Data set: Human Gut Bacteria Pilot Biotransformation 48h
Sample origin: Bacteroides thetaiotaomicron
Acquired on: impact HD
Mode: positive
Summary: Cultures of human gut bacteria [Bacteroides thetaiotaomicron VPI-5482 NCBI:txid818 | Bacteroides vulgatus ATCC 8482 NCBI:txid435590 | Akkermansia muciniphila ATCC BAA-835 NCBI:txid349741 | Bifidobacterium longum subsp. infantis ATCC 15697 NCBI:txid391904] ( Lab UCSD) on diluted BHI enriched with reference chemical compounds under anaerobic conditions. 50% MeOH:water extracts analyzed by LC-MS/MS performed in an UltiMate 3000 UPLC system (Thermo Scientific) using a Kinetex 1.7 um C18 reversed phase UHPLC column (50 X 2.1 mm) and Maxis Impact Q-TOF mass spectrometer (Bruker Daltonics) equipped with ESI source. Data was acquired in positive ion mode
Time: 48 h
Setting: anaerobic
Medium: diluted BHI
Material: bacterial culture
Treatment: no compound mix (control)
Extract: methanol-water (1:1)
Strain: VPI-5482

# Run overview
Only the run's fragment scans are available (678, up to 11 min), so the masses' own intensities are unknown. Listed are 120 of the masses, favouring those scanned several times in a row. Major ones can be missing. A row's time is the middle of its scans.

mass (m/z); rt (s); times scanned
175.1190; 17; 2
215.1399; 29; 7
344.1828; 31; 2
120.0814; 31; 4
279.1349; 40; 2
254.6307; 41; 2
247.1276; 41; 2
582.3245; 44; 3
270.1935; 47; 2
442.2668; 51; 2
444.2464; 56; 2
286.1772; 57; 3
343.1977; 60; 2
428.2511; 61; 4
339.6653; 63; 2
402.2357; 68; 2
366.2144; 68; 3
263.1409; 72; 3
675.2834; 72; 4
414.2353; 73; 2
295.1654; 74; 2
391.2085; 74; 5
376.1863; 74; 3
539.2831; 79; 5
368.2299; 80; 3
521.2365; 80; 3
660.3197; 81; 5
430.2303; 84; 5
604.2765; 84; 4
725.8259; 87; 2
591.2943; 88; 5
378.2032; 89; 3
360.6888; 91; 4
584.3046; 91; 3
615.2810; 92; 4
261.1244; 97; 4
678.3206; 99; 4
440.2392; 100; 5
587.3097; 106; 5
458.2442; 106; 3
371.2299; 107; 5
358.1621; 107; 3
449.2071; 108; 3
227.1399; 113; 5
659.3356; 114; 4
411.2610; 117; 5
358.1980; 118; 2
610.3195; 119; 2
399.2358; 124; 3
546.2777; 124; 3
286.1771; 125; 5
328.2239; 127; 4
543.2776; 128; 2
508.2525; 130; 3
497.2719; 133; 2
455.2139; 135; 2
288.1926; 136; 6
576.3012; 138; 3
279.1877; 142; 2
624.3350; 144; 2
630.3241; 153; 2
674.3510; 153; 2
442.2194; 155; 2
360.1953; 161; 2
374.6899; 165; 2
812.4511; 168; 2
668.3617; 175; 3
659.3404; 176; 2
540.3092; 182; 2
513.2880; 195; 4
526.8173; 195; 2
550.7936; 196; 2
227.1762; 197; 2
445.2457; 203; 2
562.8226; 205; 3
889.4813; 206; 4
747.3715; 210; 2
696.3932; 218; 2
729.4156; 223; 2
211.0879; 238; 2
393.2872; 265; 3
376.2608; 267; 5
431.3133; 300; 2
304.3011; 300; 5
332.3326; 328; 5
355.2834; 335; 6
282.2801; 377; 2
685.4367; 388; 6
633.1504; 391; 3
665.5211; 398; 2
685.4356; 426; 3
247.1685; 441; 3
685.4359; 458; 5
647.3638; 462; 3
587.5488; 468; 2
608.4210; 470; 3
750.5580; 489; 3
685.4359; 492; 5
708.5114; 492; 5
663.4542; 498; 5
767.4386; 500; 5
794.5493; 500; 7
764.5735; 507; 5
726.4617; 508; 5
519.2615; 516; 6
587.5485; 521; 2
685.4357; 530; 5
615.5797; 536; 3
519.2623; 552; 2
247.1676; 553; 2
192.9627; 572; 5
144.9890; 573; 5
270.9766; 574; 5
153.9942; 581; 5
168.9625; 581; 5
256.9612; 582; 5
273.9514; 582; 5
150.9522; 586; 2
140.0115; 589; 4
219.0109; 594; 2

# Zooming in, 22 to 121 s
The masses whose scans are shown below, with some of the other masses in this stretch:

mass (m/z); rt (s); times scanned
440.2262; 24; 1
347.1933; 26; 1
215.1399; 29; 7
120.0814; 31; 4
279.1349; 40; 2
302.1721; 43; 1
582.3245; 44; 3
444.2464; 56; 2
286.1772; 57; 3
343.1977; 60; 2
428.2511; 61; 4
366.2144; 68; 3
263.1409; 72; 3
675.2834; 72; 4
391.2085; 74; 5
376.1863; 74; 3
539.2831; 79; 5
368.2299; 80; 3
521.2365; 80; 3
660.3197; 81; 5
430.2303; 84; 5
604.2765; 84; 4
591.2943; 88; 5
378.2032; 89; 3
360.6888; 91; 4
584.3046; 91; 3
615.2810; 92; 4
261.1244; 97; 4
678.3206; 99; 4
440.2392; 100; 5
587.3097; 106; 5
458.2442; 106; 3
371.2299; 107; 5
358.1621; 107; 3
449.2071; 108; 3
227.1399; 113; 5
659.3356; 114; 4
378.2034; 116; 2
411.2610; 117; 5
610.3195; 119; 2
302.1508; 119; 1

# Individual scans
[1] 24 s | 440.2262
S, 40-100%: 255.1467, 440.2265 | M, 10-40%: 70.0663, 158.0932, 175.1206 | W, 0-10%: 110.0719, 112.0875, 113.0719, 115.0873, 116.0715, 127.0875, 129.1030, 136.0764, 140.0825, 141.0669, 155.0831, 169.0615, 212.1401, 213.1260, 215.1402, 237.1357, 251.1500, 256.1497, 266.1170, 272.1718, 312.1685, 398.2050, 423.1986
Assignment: Likely formula C18H29N7O6 ([M+H]+, ion C18H30N7O6+). Confidence 0.95.
Assigned peaks:
  m/z 70.0663 C4H8N+
  m/z 110.0719 C5H8N3+
  m/z 112.0875 C5H10N3+
  m/z 113.0719 C5H9N2O+
  m/z 115.0873 C5H11N2O+
  m/z 116.0715 C5H10NO2+
  m/z 127.0875 C6H11N2O+
  m/z 129.1030 C6H13N2O+
  m/z 136.0764 C8H10NO+
  m/z 140.0825 C6H10N3O+
  m/z 141.0669 C6H9N2O2+
  m/z 155.0831 C7H11N2O2+
  m/z 158.0932 C6H12N3O2+
  m/z 169.0615 C7H9N2O3+
  m/z 175.1206 C6H15N4O2+
  m/z 212.1401 C10H18N3O2+
  m/z 215.1402 C10H19N2O3+
  m/z 251.1500 C11H23O6+
  m/z 255.1467 C11H19N4O3+
  m/z 312.1685 C13H22N5O4+
  m/z 398.2050 C17H28N5O6+ (CH2N2 lost)
  m/z 440.2265 C18H30N7O6+ (precursor)
Structure candidates for C18H29N7O6 [M+H]+, most likely first:
  N=C(N)NCCCC(NC(=O)C1CCCN1C(=O)CNC(=O)C1CCC(=O)N1)C(=O)O (in silico) 0.11
  not listed 0.89

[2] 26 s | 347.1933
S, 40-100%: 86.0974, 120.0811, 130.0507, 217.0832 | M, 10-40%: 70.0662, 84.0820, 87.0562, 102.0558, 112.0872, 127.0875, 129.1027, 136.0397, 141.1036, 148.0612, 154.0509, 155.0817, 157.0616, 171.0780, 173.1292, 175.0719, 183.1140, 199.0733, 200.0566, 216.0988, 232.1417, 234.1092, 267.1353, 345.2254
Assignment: Likely formula C14H26N4O6 ([M+H]+, ion C14H27N4O6+). Confidence 0.92. Class: Polypeptides.
Assigned peaks:
  m/z 70.0662 C4H8N+
  m/z 84.0820 C5H10N+
  m/z 86.0974 C5H12N+
  m/z 87.0562 C3H7N2O+
  m/z 102.0558 C4H8NO2+
  m/z 112.0872 C5H10N3+
  m/z 120.0811 C8H10N+
  m/z 127.0875 C6H11N2O+
  m/z 129.1027 C6H13N2O+
  m/z 130.0507 C5H8NO3+
  m/z 136.0397 C7H6NO2+
  m/z 141.1036 C7H13N2O+
  m/z 148.0612 C5H10NO4+
  m/z 154.0509 C7H8NO3+
  m/z 155.0817 C7H11N2O2+
  m/z 157.0616 C6H9N2O3+
  m/z 171.0780 C7H11N2O3+
  m/z 173.1292 C8H17N2O2+
  m/z 175.0719 C6H11N2O4+
  m/z 183.1140 C9H15N2O2+
  m/z 199.0733 C8H11N2O4+
  m/z 200.0566 C8H10NO5+
  m/z 216.0988 C8H14N3O4+
  m/z 217.0832 C8H13N2O5+
  m/z 234.1092 C8H16N3O5+
  m/z 267.1353 C13H19N2O4+

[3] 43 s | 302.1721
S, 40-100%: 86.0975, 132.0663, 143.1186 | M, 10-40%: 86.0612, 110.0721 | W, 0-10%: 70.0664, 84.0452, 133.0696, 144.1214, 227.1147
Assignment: Likely formula C13H23N3O5 ([M+H]+, ion C13H24N3O5+). Confidence 0.97. Class: Carboxylic acids and derivatives.
Assigned peaks:
  m/z 70.0664 C4H8N+
  m/z 84.0452 C4H6NO+
  m/z 86.0612 C4H8NO+
  m/z 86.0975 C5H12N+
  m/z 110.0721 C5H8N3+
  m/z 132.0663 C5H10NO3+
  m/z 143.1186 C7H15N2O+
Structure candidates for C13H23N3O5 [M+H]+, most likely first:
  CC(C)CC(NC(=O)CN)C(=O)N1CC(O)CC1C(=O)O 0.27
  CCC(C)C(NC(=O)CN)C(=O)N1CC(O)CC1C(=O)O (in silico) 0.06
  not listed 0.67

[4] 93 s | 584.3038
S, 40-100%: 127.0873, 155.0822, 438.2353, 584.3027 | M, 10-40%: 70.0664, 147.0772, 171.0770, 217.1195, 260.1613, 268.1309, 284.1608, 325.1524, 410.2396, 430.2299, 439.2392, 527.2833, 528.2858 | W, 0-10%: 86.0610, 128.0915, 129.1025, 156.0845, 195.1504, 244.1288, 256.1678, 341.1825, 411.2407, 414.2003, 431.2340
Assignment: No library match. No formula scored well. Low-mass fragments fit 171.0770 C7H11N2O3+, 147.0772 C5H11N2O3+, 86.0610 C4H8NO+.

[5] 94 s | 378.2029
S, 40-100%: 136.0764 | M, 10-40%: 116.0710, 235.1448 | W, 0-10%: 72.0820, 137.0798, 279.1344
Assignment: [M+H]+ of C19H27N3O5; probably Tyr-Val-Pro, CC(C)C(NC(=O)C(N)Cc1ccc(O)cc1)C(=O)N1CCCC1C(=O)O or a near isomer. Confidence 0.79. Class: Carboxylic acids and derivatives.
Assigned peaks:
  m/z 72.0820 C4H10N+
  m/z 116.0710 C5H10NO2+
  m/z 136.0764 C8H10NO+
  m/z 235.1448 C13H19N2O2+

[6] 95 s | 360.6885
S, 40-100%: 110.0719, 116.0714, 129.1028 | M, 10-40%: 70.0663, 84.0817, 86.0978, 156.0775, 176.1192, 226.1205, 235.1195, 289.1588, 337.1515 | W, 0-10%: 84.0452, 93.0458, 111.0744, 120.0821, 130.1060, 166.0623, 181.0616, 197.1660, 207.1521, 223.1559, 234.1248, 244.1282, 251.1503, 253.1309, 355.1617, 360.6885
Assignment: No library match. No formula scored well. Low-mass fragments fit 156.0775 C6H10N3O2+, 116.0714 C5H10NO2+, 110.0719 C5H8N3+, 86.0978 C5H12N+, 84.0817 C5H10N+, 84.0452 C4H6NO+, 70.0663 C4H8N+. Possible markers: 110.0719 (histidine immonium), 84.0817 (lysine or pipecolate immonium), 70.0663 (proline immonium).

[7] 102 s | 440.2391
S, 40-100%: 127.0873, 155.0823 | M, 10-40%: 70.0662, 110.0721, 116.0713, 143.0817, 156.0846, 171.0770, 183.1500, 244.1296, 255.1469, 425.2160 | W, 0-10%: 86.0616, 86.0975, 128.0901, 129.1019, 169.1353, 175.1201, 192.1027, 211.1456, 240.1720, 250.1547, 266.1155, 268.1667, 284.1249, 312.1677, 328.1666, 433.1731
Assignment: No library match. No formula scored well. Low-mass fragments fit 171.0770 C7H11N2O3+, 169.1353 C9H17N2O+, 116.0713 C5H10NO2+, 110.0721 C5H8N3+, 86.0975 C5H12N+, 70.0662 C4H8N+. Possible markers: 110.0721 (histidine immonium), 70.0662 (proline immonium).

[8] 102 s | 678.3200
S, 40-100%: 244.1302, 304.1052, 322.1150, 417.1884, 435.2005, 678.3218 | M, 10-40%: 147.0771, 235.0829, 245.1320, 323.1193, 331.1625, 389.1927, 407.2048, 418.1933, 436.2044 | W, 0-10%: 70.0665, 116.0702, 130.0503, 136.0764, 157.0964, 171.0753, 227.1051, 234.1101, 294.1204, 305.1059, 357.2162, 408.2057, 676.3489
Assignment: Tentative composition C29H44N9O10+. Confidence 0.61.
Assigned peaks:
  m/z 70.0665 C4H8N+
  m/z 130.0503 C5H8NO3+
  m/z 136.0764 C8H10NO+
  m/z 147.0771 C5H11N2O3+
  m/z 234.1101 C8H16N3O5+
  m/z 235.0829 C9H15O7+
  m/z 244.1302 C10H18N3O4+
  m/z 294.1204 C11H20NO8+
  m/z 322.1150 C12H20NO9+
  m/z 389.1927 C13H25N8O6+
  m/z 678.3218 C29H44N9O10+ (precursor)

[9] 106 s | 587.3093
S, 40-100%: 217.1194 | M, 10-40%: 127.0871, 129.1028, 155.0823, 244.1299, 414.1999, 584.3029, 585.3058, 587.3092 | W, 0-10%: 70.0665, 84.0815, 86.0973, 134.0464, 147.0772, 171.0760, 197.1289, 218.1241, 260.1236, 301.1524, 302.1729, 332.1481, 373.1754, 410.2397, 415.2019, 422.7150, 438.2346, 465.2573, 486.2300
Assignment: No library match. No formula scored well. Low-mass fragments fit 147.0772 C5H11N2O3+, 86.0973 C5H12N+, 84.0815 C5H10N+.

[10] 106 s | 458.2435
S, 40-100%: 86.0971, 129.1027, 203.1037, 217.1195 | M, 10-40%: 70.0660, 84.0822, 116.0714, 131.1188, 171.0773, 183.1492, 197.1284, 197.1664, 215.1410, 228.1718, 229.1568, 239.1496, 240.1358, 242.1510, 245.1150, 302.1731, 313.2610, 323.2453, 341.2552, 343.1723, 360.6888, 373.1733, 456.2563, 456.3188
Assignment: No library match. No formula scored well. Low-mass fragments fit 171.0773 C7H11N2O3+, 131.1188 C6H15N2O+, 116.0714 C5H10NO2+, 86.0971 C5H12N+, 70.0660 C4H8N+. Possible markers: 86.0971 (leucine or isoleucine immonium), 70.0660 (proline immonium).

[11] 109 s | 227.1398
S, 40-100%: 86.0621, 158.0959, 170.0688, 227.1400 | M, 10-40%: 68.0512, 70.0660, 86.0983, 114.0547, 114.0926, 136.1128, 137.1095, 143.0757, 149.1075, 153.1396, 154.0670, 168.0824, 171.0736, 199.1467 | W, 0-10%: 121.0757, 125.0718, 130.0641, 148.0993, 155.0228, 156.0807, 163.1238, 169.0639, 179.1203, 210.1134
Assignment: The ion is C11H19N2O3+. A better scan would help confirm this.

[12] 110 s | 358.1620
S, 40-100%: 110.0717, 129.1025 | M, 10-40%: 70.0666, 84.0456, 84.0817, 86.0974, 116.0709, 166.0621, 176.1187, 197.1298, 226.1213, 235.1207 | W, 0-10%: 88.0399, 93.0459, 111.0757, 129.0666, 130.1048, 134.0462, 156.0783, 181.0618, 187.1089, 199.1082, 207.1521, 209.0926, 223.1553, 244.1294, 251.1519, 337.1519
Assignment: Likely formula C15H23N3O7 ([M+H]+, ion C15H24N3O7+). A better scan would help confirm this. Confidence 0.71.
Assigned peaks:
  m/z 70.0666 C4H8N+
  m/z 84.0456 C4H6NO+
  m/z 84.0817 C5H10N+
  m/z 86.0974 C5H12N+
  m/z 88.0399 C3H6NO2+
  m/z 93.0459 C5H5N2+
  m/z 110.0717 C5H8N3+
  m/z 116.0709 C5H10NO2+
  m/z 129.0666 C5H9N2O2+
  m/z 129.1025 C6H13N2O+
  m/z 134.0462 C4H8NO4+
  m/z 156.0783 C6H10N3O2+
  m/z 166.0621 C7H8N3O2+
  m/z 176.1187 C10H14N3+
  m/z 181.0618 C8H9N2O3+
  m/z 187.1089 C8H15N2O3+
  m/z 197.1298 C10H17N2O2+
  m/z 199.1082 C9H15N2O3+

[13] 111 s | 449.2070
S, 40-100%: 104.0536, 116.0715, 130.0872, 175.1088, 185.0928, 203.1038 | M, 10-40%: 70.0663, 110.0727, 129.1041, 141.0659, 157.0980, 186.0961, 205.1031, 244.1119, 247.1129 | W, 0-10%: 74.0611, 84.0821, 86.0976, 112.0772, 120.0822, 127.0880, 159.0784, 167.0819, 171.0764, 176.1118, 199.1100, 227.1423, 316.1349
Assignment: [M+H]+ of C18H32N4O7S; a weak lead is CSCCC(NC(=O)C(NC(=O)C(N)C(C)O)C(C)O)C(=O)N1CCCC1C(=O)O or something close to it. Confidence 0.58.
Assigned peaks:
  m/z 70.0663 C4H8N+
  m/z 74.0611 C3H8NO+
  m/z 84.0821 C5H10N+
  m/z 86.0976 C5H12N+
  m/z 104.0536 C4H10NS+
  m/z 110.0727 C5H8N3+
  m/z 112.0772 C6H10NO+
  m/z 116.0715 C5H10NO2+
  m/z 120.0822 C8H10N+
  m/z 127.0880 C6H11N2O+
  m/z 129.1041 C6H13N2O+
  m/z 130.0872 C6H12NO2+
  m/z 141.0659 C6H9N2O2+
  m/z 157.0980 C7H13N2O2+
  m/z 159.0784 C6H11N2O3+
  m/z 167.0819 C8H11N2O2+
  m/z 175.1088 C7H15N2O3+
  m/z 185.0928 C8H13N2O3+
  m/z 199.1100 C9H15N2O3+
  m/z 203.1038 C8H15N2O4+
  m/z 205.1031 C16H13+
  m/z 244.1119 C15H16O3+•
  m/z 247.1129 C10H19N2O3S+
  m/z 316.1349 C13H22N3O4S+

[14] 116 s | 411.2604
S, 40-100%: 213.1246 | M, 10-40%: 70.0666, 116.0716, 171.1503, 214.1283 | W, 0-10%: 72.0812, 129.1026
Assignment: [M+H]+ of C20H34N4O5; probably CC(C)C(N)C(=O)NC(C(=O)N1CCCC1C(=O)N1CCCC1C(=O)O)C(C)C or a near isomer. Confidence 0.74.
Assigned peaks:
  m/z 70.0666 C4H8N+
  m/z 72.0812 C4H10N+
  m/z 116.0716 C5H10NO2+
  m/z 129.1026 C6H13N2O+
  m/z 171.1503 C9H19N2O+
  m/z 213.1246 C10H17N2O3+

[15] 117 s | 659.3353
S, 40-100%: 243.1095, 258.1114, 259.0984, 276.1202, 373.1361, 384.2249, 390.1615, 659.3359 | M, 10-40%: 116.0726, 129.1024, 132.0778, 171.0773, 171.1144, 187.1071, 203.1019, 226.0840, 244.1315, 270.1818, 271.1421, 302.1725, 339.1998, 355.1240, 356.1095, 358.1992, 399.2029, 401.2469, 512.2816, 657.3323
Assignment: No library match. No formula scored well. Low-mass fragments fit 171.1144 C8H15N2O2+, 171.0773 C7H11N2O3+.

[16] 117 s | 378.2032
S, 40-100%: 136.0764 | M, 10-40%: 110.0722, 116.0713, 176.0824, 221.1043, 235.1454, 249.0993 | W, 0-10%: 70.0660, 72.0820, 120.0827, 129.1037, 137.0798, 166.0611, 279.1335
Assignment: [M+H]+ of C19H27N3O5; a weak lead is Tyr-Val-Pro, CC(C)C(NC(=O)C(N)Cc1ccc(O)cc1)C(=O)N1CCCC1C(=O)O or something close to it. Confidence 0.52.
Assigned peaks:
  m/z 70.0660 C4H8N+
  m/z 72.0820 C4H10N+
  m/z 110.0722 C5H8N3+
  m/z 116.0713 C5H10NO2+
  m/z 129.1037 C6H13N2O+
  m/z 136.0764 C8H10NO+
  m/z 176.0824 C9H10N3O+
  m/z 235.1454 C13H19N2O2+

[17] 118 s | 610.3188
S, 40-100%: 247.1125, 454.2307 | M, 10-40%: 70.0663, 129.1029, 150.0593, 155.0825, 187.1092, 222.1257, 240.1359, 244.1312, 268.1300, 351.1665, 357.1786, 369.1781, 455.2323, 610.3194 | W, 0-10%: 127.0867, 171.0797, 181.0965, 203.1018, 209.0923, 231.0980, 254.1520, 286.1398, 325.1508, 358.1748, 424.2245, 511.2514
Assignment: Tentative composition C27H44N7O9+. Confidence 0.70.
Assigned peaks:
  m/z 70.0663 C4H8N+
  m/z 127.0867 C6H11N2O+
  m/z 129.1029 C6H13N2O+
  m/z 155.0825 C7H11N2O2+
  m/z 187.1092 C8H15N2O3+
  m/z 222.1257 C11H16N3O2+
  m/z 240.1359 C11H18N3O3+
  m/z 254.1520 C12H20N3O3+
  m/z 325.1508 C13H25O9+
  m/z 357.1786 C15H25N4O6+
  m/z 358.1748 C14H24N5O6+
  m/z 424.2245 C24H30N3O4+
  m/z 454.2307 C15H32N7O9+
  m/z 610.3194 C27H44N7O9+ (precursor)

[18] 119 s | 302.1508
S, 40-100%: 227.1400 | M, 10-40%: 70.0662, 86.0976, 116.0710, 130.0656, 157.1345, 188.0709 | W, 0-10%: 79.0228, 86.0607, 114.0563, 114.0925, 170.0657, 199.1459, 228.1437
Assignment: Tentative composition C16H20N3O3+. The call may need more than this one scan.

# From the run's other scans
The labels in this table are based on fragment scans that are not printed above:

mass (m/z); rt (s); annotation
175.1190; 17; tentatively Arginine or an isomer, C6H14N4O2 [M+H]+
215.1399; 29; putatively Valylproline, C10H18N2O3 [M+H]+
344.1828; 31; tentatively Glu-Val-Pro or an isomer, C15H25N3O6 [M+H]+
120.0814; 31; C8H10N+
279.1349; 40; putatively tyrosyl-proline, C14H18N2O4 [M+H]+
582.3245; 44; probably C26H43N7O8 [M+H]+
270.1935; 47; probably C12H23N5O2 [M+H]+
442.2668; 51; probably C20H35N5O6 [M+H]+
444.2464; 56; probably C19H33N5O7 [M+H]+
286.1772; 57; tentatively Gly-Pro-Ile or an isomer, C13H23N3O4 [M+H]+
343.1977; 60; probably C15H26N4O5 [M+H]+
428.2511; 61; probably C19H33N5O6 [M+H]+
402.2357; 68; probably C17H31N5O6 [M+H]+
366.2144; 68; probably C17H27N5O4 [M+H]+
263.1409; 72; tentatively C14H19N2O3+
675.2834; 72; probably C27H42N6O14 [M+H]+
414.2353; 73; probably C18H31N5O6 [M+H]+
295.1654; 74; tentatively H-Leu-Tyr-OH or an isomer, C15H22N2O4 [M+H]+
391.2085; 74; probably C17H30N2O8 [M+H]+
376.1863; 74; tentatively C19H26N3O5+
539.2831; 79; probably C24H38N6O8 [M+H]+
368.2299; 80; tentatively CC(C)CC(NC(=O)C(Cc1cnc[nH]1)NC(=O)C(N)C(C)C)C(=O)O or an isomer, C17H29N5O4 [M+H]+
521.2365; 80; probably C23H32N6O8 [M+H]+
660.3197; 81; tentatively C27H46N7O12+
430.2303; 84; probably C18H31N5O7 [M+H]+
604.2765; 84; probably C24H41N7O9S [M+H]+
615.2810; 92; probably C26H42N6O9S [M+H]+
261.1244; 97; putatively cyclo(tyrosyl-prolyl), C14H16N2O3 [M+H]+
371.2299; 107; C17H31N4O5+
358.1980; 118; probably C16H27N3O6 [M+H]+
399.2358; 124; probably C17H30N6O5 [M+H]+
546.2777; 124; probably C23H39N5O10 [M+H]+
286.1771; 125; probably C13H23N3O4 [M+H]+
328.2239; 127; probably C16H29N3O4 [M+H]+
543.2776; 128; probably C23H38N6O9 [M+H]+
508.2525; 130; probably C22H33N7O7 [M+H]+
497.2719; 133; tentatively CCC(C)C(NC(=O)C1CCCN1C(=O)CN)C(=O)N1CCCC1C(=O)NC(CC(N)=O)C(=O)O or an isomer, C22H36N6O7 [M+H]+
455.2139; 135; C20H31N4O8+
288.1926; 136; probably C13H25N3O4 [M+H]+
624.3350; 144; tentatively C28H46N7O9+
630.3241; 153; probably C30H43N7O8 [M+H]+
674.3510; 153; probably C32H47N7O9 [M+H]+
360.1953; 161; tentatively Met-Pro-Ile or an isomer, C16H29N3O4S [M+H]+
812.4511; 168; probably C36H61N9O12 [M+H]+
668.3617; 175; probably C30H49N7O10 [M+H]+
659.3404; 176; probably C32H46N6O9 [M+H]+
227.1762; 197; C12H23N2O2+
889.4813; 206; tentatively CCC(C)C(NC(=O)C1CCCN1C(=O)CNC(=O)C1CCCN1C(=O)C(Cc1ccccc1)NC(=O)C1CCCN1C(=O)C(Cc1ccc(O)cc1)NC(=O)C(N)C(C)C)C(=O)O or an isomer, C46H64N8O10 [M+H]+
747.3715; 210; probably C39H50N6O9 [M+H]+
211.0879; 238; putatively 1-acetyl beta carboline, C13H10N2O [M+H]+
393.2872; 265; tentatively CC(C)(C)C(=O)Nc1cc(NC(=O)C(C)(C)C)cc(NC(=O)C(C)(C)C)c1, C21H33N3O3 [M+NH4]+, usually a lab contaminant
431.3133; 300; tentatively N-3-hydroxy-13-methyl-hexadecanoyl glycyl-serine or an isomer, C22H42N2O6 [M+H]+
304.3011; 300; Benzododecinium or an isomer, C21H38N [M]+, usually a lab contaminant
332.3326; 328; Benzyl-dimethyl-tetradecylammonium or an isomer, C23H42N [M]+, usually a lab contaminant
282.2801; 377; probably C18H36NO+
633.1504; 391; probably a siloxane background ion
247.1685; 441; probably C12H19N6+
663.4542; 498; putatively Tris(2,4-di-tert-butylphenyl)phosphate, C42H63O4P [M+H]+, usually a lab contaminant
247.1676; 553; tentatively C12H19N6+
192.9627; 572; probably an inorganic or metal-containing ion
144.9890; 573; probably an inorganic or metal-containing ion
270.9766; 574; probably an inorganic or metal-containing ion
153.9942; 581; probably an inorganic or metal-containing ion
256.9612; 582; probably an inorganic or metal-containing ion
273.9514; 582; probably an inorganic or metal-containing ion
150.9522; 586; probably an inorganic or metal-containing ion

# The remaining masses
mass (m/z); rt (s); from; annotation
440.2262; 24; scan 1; probably C18H29N7O6 [M+H]+
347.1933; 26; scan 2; probably C14H26N4O6 [M+H]+
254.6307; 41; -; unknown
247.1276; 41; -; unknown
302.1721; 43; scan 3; probably C13H23N3O5 [M+H]+
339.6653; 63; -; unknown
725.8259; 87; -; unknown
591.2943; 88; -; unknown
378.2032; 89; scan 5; likely Tyr-Val-Pro or an isomer, C19H27N3O5 [M+H]+
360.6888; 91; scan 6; unknown
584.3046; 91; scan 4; unknown
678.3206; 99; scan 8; tentatively C29H44N9O10+
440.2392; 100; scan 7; unknown
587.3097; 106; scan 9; unknown
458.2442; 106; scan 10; unknown
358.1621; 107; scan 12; probably C15H23N3O7 [M+H]+
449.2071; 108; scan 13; tentatively CSCCC(NC(=O)C(NC(=O)C(N)C(C)O)C(C)O)C(=O)N1CCCC1C(=O)O or an isomer, C18H32N4O7S [M+H]+
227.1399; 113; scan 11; probably C11H19N2O3+
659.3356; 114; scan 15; unknown
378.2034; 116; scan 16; tentatively Tyr-Val-Pro or an isomer, C19H27N3O5 [M+H]+
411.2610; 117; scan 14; likely CC(C)C(N)C(=O)NC(C(=O)N1CCCC1C(=O)N1CCCC1C(=O)O)C(C)C or an isomer, C20H34N4O5 [M+H]+
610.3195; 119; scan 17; tentatively C27H44N7O9+
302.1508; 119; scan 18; tentatively C16H20N3O3+
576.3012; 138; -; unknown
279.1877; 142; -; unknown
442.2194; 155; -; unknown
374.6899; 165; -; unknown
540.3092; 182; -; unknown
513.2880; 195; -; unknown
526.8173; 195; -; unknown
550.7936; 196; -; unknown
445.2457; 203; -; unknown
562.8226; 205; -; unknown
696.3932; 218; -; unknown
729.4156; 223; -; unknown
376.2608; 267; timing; probably [M+H]+ of the molecule that gives 393.2872 (C21H33N3O3), usually a lab contaminant
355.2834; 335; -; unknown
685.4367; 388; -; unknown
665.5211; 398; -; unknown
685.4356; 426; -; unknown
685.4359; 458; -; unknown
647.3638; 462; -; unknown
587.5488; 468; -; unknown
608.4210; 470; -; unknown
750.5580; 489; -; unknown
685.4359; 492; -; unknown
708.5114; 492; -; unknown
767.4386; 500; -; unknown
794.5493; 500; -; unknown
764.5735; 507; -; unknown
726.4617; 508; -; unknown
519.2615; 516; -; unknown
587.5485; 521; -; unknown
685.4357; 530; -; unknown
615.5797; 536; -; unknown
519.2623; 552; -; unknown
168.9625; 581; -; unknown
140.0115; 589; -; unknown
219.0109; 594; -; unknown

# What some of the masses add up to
- At 265 s, 2 masses probably come from one molecule, tentatively CC(C)(C)C(=O)Nc1cc(NC(=O)C(C)(C)C)cc(NC(=O)C(C)(C)C)c1 (C21H33N3O3), usually a lab contaminant: 393.2872 [M+NH4]+ and 376.2608 [M+H]+.